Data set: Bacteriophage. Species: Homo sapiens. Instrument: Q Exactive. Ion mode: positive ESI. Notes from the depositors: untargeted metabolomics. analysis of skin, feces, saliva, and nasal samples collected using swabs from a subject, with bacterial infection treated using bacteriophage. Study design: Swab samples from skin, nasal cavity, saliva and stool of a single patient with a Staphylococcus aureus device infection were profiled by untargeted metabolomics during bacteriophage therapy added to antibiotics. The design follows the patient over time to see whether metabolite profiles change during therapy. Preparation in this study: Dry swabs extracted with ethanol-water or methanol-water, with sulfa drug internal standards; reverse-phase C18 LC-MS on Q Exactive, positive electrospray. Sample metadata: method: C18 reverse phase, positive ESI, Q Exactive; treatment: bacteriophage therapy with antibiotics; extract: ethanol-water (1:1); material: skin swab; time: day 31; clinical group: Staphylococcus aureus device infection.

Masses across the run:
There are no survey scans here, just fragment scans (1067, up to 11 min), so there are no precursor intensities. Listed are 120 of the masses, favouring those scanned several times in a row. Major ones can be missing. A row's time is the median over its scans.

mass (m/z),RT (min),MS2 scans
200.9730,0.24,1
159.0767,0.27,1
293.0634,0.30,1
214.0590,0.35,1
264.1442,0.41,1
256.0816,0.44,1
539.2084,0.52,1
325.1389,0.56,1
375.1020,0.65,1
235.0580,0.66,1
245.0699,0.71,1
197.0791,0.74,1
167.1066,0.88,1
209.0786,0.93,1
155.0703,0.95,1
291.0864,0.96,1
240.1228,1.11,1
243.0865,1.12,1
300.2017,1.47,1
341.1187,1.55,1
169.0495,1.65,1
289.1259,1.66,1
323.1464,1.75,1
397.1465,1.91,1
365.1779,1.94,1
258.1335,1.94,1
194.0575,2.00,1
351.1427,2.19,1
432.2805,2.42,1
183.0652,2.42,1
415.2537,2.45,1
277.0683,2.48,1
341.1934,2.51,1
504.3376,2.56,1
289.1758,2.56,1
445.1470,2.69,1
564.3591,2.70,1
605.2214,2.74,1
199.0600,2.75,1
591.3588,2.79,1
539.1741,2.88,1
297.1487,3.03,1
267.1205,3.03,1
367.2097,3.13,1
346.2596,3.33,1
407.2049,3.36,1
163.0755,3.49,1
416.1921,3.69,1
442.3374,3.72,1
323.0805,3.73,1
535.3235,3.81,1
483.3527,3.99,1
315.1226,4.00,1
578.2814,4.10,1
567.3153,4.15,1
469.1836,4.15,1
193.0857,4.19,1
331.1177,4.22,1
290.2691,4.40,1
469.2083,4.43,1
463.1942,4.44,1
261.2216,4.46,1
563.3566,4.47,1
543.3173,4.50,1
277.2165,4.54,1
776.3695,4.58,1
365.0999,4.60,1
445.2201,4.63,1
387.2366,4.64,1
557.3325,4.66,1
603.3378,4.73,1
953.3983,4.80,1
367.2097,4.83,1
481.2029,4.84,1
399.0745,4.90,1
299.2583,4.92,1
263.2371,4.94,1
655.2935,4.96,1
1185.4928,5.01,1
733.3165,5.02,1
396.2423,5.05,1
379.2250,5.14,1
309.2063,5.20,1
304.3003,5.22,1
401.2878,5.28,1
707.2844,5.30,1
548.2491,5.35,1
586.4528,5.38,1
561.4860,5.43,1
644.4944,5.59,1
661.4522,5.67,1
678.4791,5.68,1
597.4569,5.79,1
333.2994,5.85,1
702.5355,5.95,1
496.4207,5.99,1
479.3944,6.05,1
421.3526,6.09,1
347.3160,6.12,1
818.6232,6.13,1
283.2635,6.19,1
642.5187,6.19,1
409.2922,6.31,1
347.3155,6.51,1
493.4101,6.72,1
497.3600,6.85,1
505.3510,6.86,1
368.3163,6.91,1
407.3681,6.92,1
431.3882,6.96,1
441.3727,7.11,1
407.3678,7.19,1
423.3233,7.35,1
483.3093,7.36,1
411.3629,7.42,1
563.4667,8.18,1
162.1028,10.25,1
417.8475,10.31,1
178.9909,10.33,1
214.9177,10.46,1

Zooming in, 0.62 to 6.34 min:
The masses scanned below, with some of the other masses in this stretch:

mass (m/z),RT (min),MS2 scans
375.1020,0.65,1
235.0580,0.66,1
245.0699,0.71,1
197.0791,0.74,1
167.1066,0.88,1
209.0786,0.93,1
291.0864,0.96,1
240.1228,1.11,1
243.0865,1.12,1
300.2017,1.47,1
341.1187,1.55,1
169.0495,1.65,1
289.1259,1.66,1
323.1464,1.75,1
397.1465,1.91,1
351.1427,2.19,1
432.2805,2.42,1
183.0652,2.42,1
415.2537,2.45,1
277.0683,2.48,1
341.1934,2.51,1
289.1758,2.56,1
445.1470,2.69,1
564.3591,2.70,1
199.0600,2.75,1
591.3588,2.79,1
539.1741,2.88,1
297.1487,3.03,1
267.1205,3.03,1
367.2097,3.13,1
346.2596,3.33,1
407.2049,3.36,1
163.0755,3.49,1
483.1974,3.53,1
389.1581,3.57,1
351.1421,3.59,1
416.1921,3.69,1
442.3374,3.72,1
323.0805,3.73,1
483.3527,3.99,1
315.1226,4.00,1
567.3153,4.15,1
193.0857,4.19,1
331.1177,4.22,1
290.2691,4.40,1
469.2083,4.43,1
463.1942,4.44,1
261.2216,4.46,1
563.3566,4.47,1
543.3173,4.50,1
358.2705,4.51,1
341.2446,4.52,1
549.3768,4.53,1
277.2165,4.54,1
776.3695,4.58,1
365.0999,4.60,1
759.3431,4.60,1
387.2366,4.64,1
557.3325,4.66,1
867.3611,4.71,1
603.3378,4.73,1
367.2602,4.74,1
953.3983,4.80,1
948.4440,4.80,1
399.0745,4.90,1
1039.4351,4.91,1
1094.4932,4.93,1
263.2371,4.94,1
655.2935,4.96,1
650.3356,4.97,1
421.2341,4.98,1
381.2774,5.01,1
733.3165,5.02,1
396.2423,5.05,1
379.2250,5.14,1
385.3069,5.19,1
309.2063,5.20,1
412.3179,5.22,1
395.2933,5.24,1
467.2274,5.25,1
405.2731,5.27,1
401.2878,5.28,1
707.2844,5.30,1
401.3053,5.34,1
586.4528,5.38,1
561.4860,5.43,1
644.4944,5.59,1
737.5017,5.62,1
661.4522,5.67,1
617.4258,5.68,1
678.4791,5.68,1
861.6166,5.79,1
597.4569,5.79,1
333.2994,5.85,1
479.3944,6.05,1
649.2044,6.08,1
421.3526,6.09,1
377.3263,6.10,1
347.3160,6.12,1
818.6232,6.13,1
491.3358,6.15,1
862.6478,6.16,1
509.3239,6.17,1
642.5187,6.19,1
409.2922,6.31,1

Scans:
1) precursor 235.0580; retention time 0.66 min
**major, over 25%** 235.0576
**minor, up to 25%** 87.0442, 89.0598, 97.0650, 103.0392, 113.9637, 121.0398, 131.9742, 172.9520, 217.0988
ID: Tentative composition C10H12NaO5+. This ion alone may not settle the call.

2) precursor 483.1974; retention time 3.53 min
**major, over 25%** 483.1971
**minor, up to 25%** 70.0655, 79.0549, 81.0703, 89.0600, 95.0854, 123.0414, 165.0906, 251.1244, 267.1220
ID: Low-mass fragments fit 95.0854 C7H11+, 89.0600 C4H9O2+, 81.0703 C6H9+, 70.0655 C4H8N+.

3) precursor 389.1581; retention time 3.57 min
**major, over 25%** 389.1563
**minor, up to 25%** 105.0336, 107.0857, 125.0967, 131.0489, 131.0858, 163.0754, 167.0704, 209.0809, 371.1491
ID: Low-mass fragments fit 167.0704 C9H11O3+, 131.0858 C10H11+, 131.0489 C9H7O+, 125.0967 C8H13O+, 107.0857 C8H11+.

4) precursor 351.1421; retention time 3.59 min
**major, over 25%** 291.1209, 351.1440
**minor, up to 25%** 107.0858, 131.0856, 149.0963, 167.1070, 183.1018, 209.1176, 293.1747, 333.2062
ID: C16H24NaO7+; most likely C16H24O7 as [M+Na]+. No structure assigned.
Assigned peaks:
- 351.1440 precursor
- 291.1209 C14H20NaO5+ (C2H4O2 lost)
- 209.1176 C12H17O3+ (C4H7NaO4 lost)
- 183.1018 C10H15O3+ (C6H9NaO4 lost)
- 167.1070 C10H15O2+ (C6H9NaO5 lost)
- 149.0963 C10H13O+
- 131.0856 C10H11+
- 107.0858 C8H11+

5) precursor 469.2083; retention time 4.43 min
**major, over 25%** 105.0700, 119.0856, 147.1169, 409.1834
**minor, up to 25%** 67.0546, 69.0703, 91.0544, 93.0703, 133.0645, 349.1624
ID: Low-mass fragments fit 147.1169 C11H15+, 133.0645 C9H9O+, 119.0856 C9H11+, 105.0700 C8H9+, 93.0703 C7H9+, 91.0544 C7H7+, 69.0703 C5H9+, 67.0546 C5H7+.

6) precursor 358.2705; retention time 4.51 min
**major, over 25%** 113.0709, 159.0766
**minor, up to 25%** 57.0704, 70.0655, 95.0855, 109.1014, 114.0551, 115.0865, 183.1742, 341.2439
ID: Formula C18H35N3O4, ion [M+H]+. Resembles Citrulline-C12:0 (CCCCCCCCCCCC(=O)NC(CCCNC(N)=O)C(=O)O) but not peak for peak; possibly an isomer. Branching and double-bond position are not determined by this spectrum.
Assigned peaks:
- 341.2439 C18H33N2O4+ (NH3 lost)
- 183.1742 C12H23O+ (C6H13N3O3 lost)
- 159.0766 C6H11N2O3+ (C12H25NO lost)
- 115.0865 C5H11N2O+
- 114.0551 C5H8NO2+
- 113.0709 C5H9N2O+
- 109.1014 C8H13+
- 95.0855 C7H11+

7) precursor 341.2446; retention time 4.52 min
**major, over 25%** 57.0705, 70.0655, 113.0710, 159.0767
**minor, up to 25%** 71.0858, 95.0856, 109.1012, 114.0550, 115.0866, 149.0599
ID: Appears at about the same time as scan 6, and the two masses fit one molecule, C18H35N3O4, as [M+H]+ there and [M+H-NH3]+ here. Without that clue: Low-mass fragments fit 159.0767 C6H11N2O3+, 115.0866 C5H11N2O+, 114.0550 C5H8NO2+, 113.0710 C5H9N2O+, 109.1012 C8H13+, 95.0856 C7H11+, 71.0858 C5H11+, 70.0655 C4H8N+, 57.0705 C4H9+. Ranked ion formulas (unconfirmed): C18H33N2O4+, score 0.16.

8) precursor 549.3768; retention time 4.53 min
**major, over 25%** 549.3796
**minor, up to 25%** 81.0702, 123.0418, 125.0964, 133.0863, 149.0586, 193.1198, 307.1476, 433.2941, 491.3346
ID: Tentative composition C30H54NaO7+. This ion alone may not settle the call.
Assigned peaks:
- 549.3796 precursor
- 491.3346 C27H48NaO6+ (C3H6O lost)
- 433.2941 C24H42NaO5+ (C6H12O2 lost)
- 193.1198 C10H18NaO2+
- 125.0964 C8H13O+
- 123.0418 C5H8NaO2+
- 81.0702 C6H9+

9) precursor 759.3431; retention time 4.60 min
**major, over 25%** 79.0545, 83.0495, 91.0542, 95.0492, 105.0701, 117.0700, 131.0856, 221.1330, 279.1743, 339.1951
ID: Tentative composition C36H55O17+. This ion alone may not settle the call.
Assigned peaks:
- 339.1951 C22H27O3+
- 279.1743 C20H23O+
- 221.1330 C17H17+
- 131.0856 C10H11+
- 117.0700 C9H9+
- 105.0701 C8H9+
- 95.0492 C6H7O+
- 91.0542 C7H7+
- 83.0495 C5H7O+
- 79.0545 C6H7+

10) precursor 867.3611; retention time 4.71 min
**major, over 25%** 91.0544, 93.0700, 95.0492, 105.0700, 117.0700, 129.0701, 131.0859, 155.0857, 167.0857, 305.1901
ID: Low-mass fragments fit 155.0857 C12H11+, 131.0859 C10H11+, 129.0701 C10H9+, 117.0700 C9H9+, 105.0700 C8H9+, 95.0492 C6H7O+, 93.0700 C7H9+, 91.0544 C7H7+.

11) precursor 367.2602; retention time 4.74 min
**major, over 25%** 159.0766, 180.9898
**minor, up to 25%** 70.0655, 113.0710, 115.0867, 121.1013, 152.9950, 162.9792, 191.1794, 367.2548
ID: Low-mass fragments fit 159.0766 C6H11N2O3+, 121.1013 C9H13+, 115.0867 C5H11N2O+, 113.0710 C5H9N2O+, 70.0655 C4H8N+.

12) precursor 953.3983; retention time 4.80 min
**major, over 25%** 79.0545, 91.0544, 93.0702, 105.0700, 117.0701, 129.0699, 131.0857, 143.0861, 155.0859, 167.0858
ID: Low-mass fragments fit 155.0859 C12H11+, 143.0861 C11H11+, 131.0857 C10H11+, 129.0699 C10H9+, 117.0701 C9H9+, 105.0700 C8H9+, 93.0702 C7H9+, 91.0544 C7H7+, 79.0545 C6H7+.

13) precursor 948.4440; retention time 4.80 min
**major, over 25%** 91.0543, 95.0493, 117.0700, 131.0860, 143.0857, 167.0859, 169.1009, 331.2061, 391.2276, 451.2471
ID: Low-mass fragments fit 169.1009 C13H13+, 167.0859 C13H11+, 143.0857 C11H11+, 131.0860 C10H11+, 117.0700 C9H9+, 95.0493 C6H7O+, 91.0543 C7H7+.

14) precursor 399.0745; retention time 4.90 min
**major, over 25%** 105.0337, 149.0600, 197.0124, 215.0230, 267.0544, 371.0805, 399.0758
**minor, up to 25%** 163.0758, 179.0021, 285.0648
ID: Precursor loses CO to 371.0805.

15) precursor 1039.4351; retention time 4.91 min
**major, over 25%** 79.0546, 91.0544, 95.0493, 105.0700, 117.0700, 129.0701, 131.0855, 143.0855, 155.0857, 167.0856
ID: Low-mass fragments fit 155.0857 C12H11+, 143.0855 C11H11+, 131.0855 C10H11+, 129.0701 C10H9+, 117.0700 C9H9+, 105.0700 C8H9+, 95.0493 C6H7O+, 91.0544 C7H7+, 79.0546 C6H7+.

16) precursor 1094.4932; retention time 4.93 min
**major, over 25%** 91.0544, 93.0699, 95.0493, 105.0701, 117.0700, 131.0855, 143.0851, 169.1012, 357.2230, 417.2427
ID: Low-mass fragments fit 169.1012 C13H13+, 131.0855 C10H11+, 117.0700 C9H9+, 105.0701 C8H9+, 95.0493 C6H7O+, 93.0699 C7H9+, 91.0544 C7H7+.

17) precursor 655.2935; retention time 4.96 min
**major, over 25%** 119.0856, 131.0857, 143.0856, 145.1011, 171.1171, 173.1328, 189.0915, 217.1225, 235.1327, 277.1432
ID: Low-mass fragments fit 173.1328 C13H17+, 171.1171 C13H15+, 145.1011 C11H13+, 143.0856 C11H11+, 131.0857 C10H11+, 119.0856 C9H11+. Ranked ion formulas (unconfirmed): C27H47N2O16+, score 0.16; C30H48NaO14+, score 0.13.

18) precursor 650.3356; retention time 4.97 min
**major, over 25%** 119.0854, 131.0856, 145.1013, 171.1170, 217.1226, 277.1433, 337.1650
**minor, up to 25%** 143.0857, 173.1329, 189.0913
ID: Ranked ion formulas (unconfirmed): C34H52NO9S+, score 0.62. If C34H52NO9S+: assigned product ions: 337.1650 C18H25O6+, 277.1433 C16H21O4+, 217.1226 C14H17O2+, 189.0913 C12H13O2+, 173.1329 C13H17+, 171.1170 C13H15+, 145.1013 C11H13+, 143.0857 C11H11+, 131.0856 C10H11+, 119.0854 C9H11+.

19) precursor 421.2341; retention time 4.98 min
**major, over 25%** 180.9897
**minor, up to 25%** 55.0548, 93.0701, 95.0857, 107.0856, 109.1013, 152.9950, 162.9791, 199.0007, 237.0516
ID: Low-mass fragments fit 109.1013 C8H13+, 107.0856 C8H11+, 95.0857 C7H11+, 93.0701 C7H9+. Ranked ion formulas (unconfirmed): C18H39NaO7P+, score 0.20.

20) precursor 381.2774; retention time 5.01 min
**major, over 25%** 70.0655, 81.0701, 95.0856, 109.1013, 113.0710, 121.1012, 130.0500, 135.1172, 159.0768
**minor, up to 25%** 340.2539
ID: Low-mass fragments fit 159.0768 C6H11N2O3+, 135.1172 C10H15+, 130.0500 C5H8NO3+, 121.1012 C9H13+, 113.0710 C5H9N2O+, 109.1013 C8H13+, 95.0856 C7H11+, 81.0701 C6H9+, 70.0655 C4H8N+. Ranked ion formulas (unconfirmed): C18H41N2O4S+, score 0.11.

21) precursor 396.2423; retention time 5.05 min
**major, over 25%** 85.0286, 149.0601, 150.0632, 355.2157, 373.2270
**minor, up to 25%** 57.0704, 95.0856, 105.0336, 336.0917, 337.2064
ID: Low-mass fragments fit 95.0856 C7H11+, 85.0286 C4H5O2+, 57.0704 C4H9+.

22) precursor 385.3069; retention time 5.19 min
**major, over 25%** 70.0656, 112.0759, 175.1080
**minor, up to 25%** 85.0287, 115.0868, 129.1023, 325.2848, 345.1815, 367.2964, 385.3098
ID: C21H41N2O4+; most likely C21H40N2O4 as [M+H]+. No structure assigned. Class: Carboxylic acids and derivatives.
Chance of each structure for C21H40N2O4 [M+H]+:
- CCCCCCCCCCCCCC(=O)NCCCC(NC(C)=O)C(=O)O (in silico), p=0.05
- CCCCCCCCCCCCCC(=O)NC(CCCNC(C)=O)C(=O)O (in silico), p=0.05
- none of these, p=0.90
Assigned peaks:
- 385.3098 precursor
- 367.2964 C21H39N2O3+ (H2O lost)
- 325.2848 C19H37N2O2+ (C2H4O2 lost)
- 175.1080 C7H15N2O3+
- 129.1023 C6H13N2O+
- 115.0868 C5H11N2O+
- 112.0759 C6H10NO+
- 85.0287 C4H5O2+
- 70.0656 C4H8N+

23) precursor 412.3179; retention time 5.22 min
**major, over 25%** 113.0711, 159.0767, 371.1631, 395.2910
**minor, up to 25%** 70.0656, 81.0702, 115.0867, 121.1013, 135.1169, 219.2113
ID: Tentatively the lipid FA 16:1 amide of citrulline (C22H41N3O4, [M+H]+).
Assigned peaks:
- 395.2910 C22H39N2O4+ (NH3 lost)
- 219.2113 C16H27+ (C6H15N3O4 lost)
- 159.0767 C6H11N2O3+
- 135.1169 C10H15+
- 121.1013 C9H13+
- 115.0867 C5H11N2O+
- 113.0711 C5H9N2O+
- 81.0702 C6H9+
- 70.0656 C4H8N+

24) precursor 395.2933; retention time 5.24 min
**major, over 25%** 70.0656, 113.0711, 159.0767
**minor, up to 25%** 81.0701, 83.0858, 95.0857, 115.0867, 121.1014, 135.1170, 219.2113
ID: Low-mass fragments fit 159.0767 C6H11N2O3+, 135.1170 C10H15+, 121.1014 C9H13+, 115.0867 C5H11N2O+, 113.0711 C5H9N2O+, 95.0857 C7H11+, 83.0858 C6H11+, 81.0701 C6H9+, 70.0656 C4H8N+.

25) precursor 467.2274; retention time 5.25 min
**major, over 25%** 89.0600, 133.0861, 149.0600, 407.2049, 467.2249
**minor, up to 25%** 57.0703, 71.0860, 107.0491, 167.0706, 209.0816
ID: Low-mass fragments fit 167.0706 C9H11O3+, 133.0861 C6H13O3+, 107.0491 C7H7O+, 89.0600 C4H9O2+, 71.0860 C5H11+, 57.0703 C4H9+.

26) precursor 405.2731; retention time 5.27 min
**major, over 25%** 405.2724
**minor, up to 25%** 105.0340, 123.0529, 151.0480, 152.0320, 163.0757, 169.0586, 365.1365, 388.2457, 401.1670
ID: Ion formula C21H38N2NaO4+; adduct and structure open. Class: Carboxylic acids and derivatives.
Assigned peaks:
- 405.2724 precursor
- 388.2457 C21H35NNaO4+ (NH3 lost)
- 169.0586 C5H10N2NaO3+
- 163.0757 C10H11O2+
- 152.0320 C5H7NNaO3+
- 151.0480 C5H8N2NaO2+
- 123.0529 C4H8N2NaO+
- 105.0340 C7H5O+

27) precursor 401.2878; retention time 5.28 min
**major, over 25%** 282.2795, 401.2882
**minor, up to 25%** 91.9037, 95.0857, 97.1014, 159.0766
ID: Ion formula C20H42NaO6+; adduct and structure open. This ion alone may not settle the call.

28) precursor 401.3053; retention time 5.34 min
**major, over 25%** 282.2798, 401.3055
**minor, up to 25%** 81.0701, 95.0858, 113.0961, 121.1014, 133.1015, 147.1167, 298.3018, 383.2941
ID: Ion formula C26H41O3+; adduct and structure open. Class: Steroids and steroid derivatives.
Chance of each structure for C26H40O3 [M+H]+:
- Inecalcitol, CC(CC#CC(C)(C)O)C1CCC2C(=CC=C3CC(O)CC(O)C3)CCCC21C, p=0.10
- CCC(=O)CCC(C)C1CCC2C3C(=O)C=C4CC(O)CCC4(C)C3CCC12C (in silico), p=0.06
- CCC(=O)CCC(C)C1CCC2C3CCC4=CC(=O)CCC4(C)C3(O)CCC12C, p=0.05
- none of these, p=0.79
Assigned peaks:
- 401.3055 precursor
- 383.2941 C26H39O2+ (H2O lost)
- 147.1167 C11H15+
- 133.1015 C10H13+
- 121.1014 C9H13+
- 113.0961 C7H13O+
- 95.0858 C7H11+
- 81.0701 C6H9+

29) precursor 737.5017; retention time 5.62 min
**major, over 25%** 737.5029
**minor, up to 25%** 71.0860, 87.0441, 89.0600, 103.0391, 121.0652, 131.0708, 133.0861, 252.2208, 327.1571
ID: C36H74NaO13+; most likely C36H74O13 as [M+Na]+. No structure assigned. Class: Organooxygen compounds. This ion alone may not settle the call.
Assigned peaks:
- 737.5029 precursor
- 133.0861 C6H13O3+
- 131.0708 C6H11O3+
- 121.0652 C8H9O+
- 103.0391 C4H7O3+
- 89.0600 C4H9O2+
- 87.0441 C4H7O2+
- 71.0860 C5H11+

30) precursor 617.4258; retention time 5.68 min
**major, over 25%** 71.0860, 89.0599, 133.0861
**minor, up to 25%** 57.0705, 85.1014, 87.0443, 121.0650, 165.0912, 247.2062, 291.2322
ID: Likely Nonoxynol-9, CCCCCCCCCc1ccc(OCCOCCOCCOCCOCCOCCOCCOCCOCCO)cc1 (C33H60O10, [M+H]+).
Chance of each structure for C33H60O10 [M+H]+:
- Nonoxynol-9, CCCCCCCCCc1ccc(OCCOCCOCCOCCOCCOCCOCCOCCOCCO)cc1, p=0.75
- CCC(C)CC(C)(CC)c1ccc(OCCOCCOCCOCCOCCOCCOCCOCCOCCO)cc1, p=0.04
- none of these, p=0.21
Assigned peaks:
- 291.2322 C19H31O2+
- 247.2062 C17H27O+
- 165.0912 C10H13O2+
- 133.0861 C6H13O3+
- 121.0650 C8H9O+
- 89.0599 C4H9O2+
- 87.0443 C4H7O2+
- 85.1014 C6H13+
- 71.0860 C5H11+
- 57.0705 C4H9+

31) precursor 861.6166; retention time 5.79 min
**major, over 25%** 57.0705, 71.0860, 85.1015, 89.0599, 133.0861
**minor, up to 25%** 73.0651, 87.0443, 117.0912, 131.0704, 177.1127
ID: [M+H]+ of C43H88O16; a weak lead is CCCCCCCCCCCCCOCCOCCOCCOCCOCCOCCOCCOCCOCCOCCOCCOCCOCCOCCOCCO or something close to it.
Assigned peaks:
- 177.1127 C8H17O4+
- 133.0861 C6H13O3+
- 131.0704 C6H11O3+
- 117.0912 C6H13O2+
- 89.0599 C4H9O2+
- 87.0443 C4H7O2+
- 85.1015 C6H13+
- 73.0651 C4H9O+
- 71.0860 C5H11+
- 57.0705 C4H9+

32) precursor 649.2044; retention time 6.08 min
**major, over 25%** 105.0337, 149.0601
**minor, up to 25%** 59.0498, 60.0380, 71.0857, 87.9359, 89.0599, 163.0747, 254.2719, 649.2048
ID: Low-mass fragments fit 89.0599 C4H9O2+, 71.0857 C5H11+.

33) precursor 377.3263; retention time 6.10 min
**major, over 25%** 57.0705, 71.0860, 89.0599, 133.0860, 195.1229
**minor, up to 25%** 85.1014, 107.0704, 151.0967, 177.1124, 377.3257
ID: [M+H]+ of C21H44O5; a weak lead is 2-[2-[2-(2-tridecoxyethoxy)ethoxy]ethoxy]ethanol, CCCCCCCCCCCCCOCCOCCOCCOCCO or something close to it. Class: Organooxygen compounds.
Assigned peaks:
- 377.3257 precursor
- 195.1229 C8H19O5+ (C13H26 lost)
- 151.0967 C6H15O4+
- 107.0704 C4H11O3+
- 85.1014 C6H13+
- 71.0860 C5H11+
- 57.0705 C4H9+

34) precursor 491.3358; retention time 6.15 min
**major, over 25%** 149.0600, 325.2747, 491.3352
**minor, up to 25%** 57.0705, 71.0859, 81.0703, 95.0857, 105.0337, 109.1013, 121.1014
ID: Low-mass fragments fit 121.1014 C9H13+, 109.1013 C8H13+, 95.0857 C7H11+, 81.0703 C6H9+, 71.0859 C5H11+. Ranked ion formulas (unconfirmed): C29H47O6+, score 0.30.

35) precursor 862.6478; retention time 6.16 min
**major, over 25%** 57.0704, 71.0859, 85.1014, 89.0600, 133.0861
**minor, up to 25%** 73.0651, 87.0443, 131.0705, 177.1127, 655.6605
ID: [M+NH4]+ of C43H88O15; a weak lead is CCCCCCCCCCCCCCCOCCOCCOCCOCCOCCOCCOCCOCCOCCOCCOCCOCCOCCOCCO or something close to it. Class: Organooxygen compounds.
Assigned peaks:
- 177.1127 C8H17O4+
- 133.0861 C6H13O3+
- 131.0705 C6H11O3+
- 89.0600 C4H9O2+
- 87.0443 C4H7O2+
- 85.1014 C6H13+
- 73.0651 C4H9O+
- 71.0859 C5H11+
- 57.0704 C4H9+

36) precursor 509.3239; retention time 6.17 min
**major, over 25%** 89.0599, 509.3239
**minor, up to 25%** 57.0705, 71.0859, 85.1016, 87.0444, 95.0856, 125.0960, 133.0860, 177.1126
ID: C30H46NaO5+; most likely C30H46O5 as [M+Na]+. No structure assigned. This ion alone may not settle the call.
Assigned peaks:
- 509.3239 precursor
- 125.0960 C8H13O+
- 95.0856 C7H11+
- 87.0444 C4H7O2+
- 85.1016 C6H13+
- 71.0859 C5H11+
- 57.0705 C4H9+

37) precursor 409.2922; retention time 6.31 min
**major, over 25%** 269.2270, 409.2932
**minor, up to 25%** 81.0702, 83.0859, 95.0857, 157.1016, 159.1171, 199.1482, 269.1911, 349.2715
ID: Precursor loses C2H4O2 to 349.2715. Low-mass fragments fit 159.1171 C12H15+, 157.1016 C12H13+, 95.0857 C7H11+, 83.0859 C6H11+, 81.0702 C6H9+. Ranked ion formulas (unconfirmed): C28H41S+, score 0.42; C22H42NaO5+, score 0.09.

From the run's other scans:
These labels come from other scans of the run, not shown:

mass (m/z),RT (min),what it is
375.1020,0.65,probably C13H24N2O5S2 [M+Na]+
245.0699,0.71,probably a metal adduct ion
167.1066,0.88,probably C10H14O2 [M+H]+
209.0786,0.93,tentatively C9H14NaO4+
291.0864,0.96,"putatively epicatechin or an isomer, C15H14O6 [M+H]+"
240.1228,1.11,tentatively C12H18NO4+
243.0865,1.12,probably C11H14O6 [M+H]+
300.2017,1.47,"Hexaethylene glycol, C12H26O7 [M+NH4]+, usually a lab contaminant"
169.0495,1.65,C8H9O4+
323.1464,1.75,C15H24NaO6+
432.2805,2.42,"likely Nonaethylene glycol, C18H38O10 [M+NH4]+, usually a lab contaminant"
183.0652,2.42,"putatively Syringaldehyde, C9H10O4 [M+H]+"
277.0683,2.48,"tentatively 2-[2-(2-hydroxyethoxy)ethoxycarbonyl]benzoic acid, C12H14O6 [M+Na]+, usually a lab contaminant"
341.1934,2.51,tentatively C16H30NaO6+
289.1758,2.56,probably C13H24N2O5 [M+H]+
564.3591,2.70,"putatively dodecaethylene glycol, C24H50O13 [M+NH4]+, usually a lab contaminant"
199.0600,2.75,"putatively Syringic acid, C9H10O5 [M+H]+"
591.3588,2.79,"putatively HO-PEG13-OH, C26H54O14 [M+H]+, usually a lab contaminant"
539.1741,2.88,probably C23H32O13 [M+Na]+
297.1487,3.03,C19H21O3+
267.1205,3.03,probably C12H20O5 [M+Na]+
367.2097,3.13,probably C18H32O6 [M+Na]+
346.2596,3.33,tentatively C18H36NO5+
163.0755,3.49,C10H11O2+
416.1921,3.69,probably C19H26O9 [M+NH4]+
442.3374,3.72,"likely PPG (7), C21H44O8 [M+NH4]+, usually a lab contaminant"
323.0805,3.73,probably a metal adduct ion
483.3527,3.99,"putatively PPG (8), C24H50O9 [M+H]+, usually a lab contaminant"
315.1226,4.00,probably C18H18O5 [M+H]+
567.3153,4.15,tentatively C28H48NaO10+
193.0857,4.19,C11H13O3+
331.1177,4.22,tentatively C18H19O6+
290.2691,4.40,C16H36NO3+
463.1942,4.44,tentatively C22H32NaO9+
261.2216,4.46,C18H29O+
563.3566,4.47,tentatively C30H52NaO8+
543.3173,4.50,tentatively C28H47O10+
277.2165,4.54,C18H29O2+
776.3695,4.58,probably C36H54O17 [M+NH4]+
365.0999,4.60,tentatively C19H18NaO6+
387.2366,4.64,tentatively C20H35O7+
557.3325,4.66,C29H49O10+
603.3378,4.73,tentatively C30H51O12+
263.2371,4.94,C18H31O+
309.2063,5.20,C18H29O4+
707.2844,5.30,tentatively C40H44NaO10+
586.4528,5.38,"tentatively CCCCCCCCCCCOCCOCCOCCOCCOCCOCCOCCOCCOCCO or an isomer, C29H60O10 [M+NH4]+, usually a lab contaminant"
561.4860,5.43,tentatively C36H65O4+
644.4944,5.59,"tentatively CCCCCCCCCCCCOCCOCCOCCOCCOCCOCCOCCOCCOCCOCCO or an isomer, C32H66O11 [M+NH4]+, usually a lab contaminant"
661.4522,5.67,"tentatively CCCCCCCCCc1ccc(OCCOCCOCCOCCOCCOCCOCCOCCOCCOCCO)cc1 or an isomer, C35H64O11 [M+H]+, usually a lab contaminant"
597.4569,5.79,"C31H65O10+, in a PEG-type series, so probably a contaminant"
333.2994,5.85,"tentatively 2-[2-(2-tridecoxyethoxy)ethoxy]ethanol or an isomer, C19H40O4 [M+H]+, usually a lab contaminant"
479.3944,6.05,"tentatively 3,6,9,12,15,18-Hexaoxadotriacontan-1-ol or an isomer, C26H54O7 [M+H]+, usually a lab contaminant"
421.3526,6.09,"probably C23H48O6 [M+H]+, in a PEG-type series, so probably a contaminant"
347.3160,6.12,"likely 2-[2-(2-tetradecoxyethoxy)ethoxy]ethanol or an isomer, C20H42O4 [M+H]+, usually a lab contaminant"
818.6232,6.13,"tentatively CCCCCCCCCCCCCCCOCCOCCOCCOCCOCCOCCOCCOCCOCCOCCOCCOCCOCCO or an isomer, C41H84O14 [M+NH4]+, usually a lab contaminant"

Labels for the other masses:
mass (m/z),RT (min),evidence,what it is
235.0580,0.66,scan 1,tentatively C10H12NaO5+
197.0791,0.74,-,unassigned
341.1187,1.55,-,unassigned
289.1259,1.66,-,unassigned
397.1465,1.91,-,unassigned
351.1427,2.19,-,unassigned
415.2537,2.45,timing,"probably [M+H]+ of the molecule that gives 432.2805 (likely Nonaethylene glycol), usually a lab contaminant"
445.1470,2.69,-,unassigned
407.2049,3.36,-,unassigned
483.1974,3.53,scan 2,unassigned
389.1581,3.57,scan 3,unassigned
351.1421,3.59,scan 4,probably C16H24O7 [M+Na]+
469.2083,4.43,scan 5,unassigned
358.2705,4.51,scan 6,"tentatively Citrulline-C12:0 or an isomer, C18H35N3O4 [M+H]+"
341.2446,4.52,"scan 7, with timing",probably [M+H-NH3]+ of the molecule that gives 358.2705 (tentatively Citrulline-C12:0 or an isomer)
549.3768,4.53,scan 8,tentatively C30H54NaO7+
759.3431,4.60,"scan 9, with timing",probably [M+H]+ of the molecule that gives 776.3695 (C36H54O17)
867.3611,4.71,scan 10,unassigned
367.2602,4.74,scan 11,unassigned
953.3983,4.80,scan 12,unassigned
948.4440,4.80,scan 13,unassigned
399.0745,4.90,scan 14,unassigned
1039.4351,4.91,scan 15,unassigned
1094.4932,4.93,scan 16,unassigned
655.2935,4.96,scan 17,unassigned
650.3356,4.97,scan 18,unassigned
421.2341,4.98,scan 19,unassigned
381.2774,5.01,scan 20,unassigned
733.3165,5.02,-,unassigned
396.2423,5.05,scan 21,unassigned
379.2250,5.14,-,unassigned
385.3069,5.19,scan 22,probably C21H40N2O4 [M+H]+
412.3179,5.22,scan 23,"tentatively FA 16:1 amide of citrulline, C22H41N3O4 [M+H]+"
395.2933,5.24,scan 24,unassigned
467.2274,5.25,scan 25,unassigned
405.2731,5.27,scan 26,C21H38N2NaO4+
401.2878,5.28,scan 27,probably C20H42NaO6+
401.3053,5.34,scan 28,C26H41O3+
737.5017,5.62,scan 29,probably C36H74O13 [M+Na]+
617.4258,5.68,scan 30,"likely Nonoxynol-9, C33H60O10 [M+H]+, usually a lab contaminant"
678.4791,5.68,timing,"probably [M+NH4]+ of the molecule that gives 661.4522 (C35H64O11), usually a lab contaminant"
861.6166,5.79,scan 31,"tentatively CCCCCCCCCCCCCOCCOCCOCCOCCOCCOCCOCCOCCOCCOCCOCCOCCOCCOCCOCCO or an isomer, C43H88O16 [M+H]+, usually a lab contaminant"
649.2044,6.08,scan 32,unassigned
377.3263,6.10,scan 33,"tentatively 2-[2-[2-(2-tridecoxyethoxy)ethoxy]ethoxy]ethanol or an isomer, C21H44O5 [M+H]+, usually a lab contaminant"
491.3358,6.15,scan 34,unassigned
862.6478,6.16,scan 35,"tentatively CCCCCCCCCCCCCCCOCCOCCOCCOCCOCCOCCOCCOCCOCCOCCOCCOCCOCCOCCO or an isomer, C43H88O15 [M+NH4]+, usually a lab contaminant"
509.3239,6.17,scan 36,probably C30H46O5 [M+Na]+
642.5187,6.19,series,"likely an ethoxylated polymer, in a series 44.026 Da apart in neutral mass"
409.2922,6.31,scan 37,unassigned

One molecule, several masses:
- At 2.42 min, 2 masses probably come from one molecule, likely Nonaethylene glycol (C18H38O10), usually a lab contaminant: 432.2805 [M+NH4]+ and 415.2537 [M+H]+.
- At 4.51 min, 2 masses probably come from one molecule, tentatively Citrulline-C12:0 or an isomer (C18H35N3O4): 358.2705 [M+H]+ and 341.2446 [M+H-NH3]+.
- At 4.58 min, 2 masses probably come from one molecule, C36H54O17: 776.3695 [M+NH4]+ and 759.3431 [M+H]+.
- At 5.67 min, 2 masses probably come from one molecule, tentatively CCCCCCCCCc1ccc(OCCOCCOCCOCCOCCOCCOCCOCCOCCOCCO)cc1 or an isomer (C35H64O11), usually a lab contaminant: 661.4522 [M+H]+ and 678.4791 [M+NH4]+.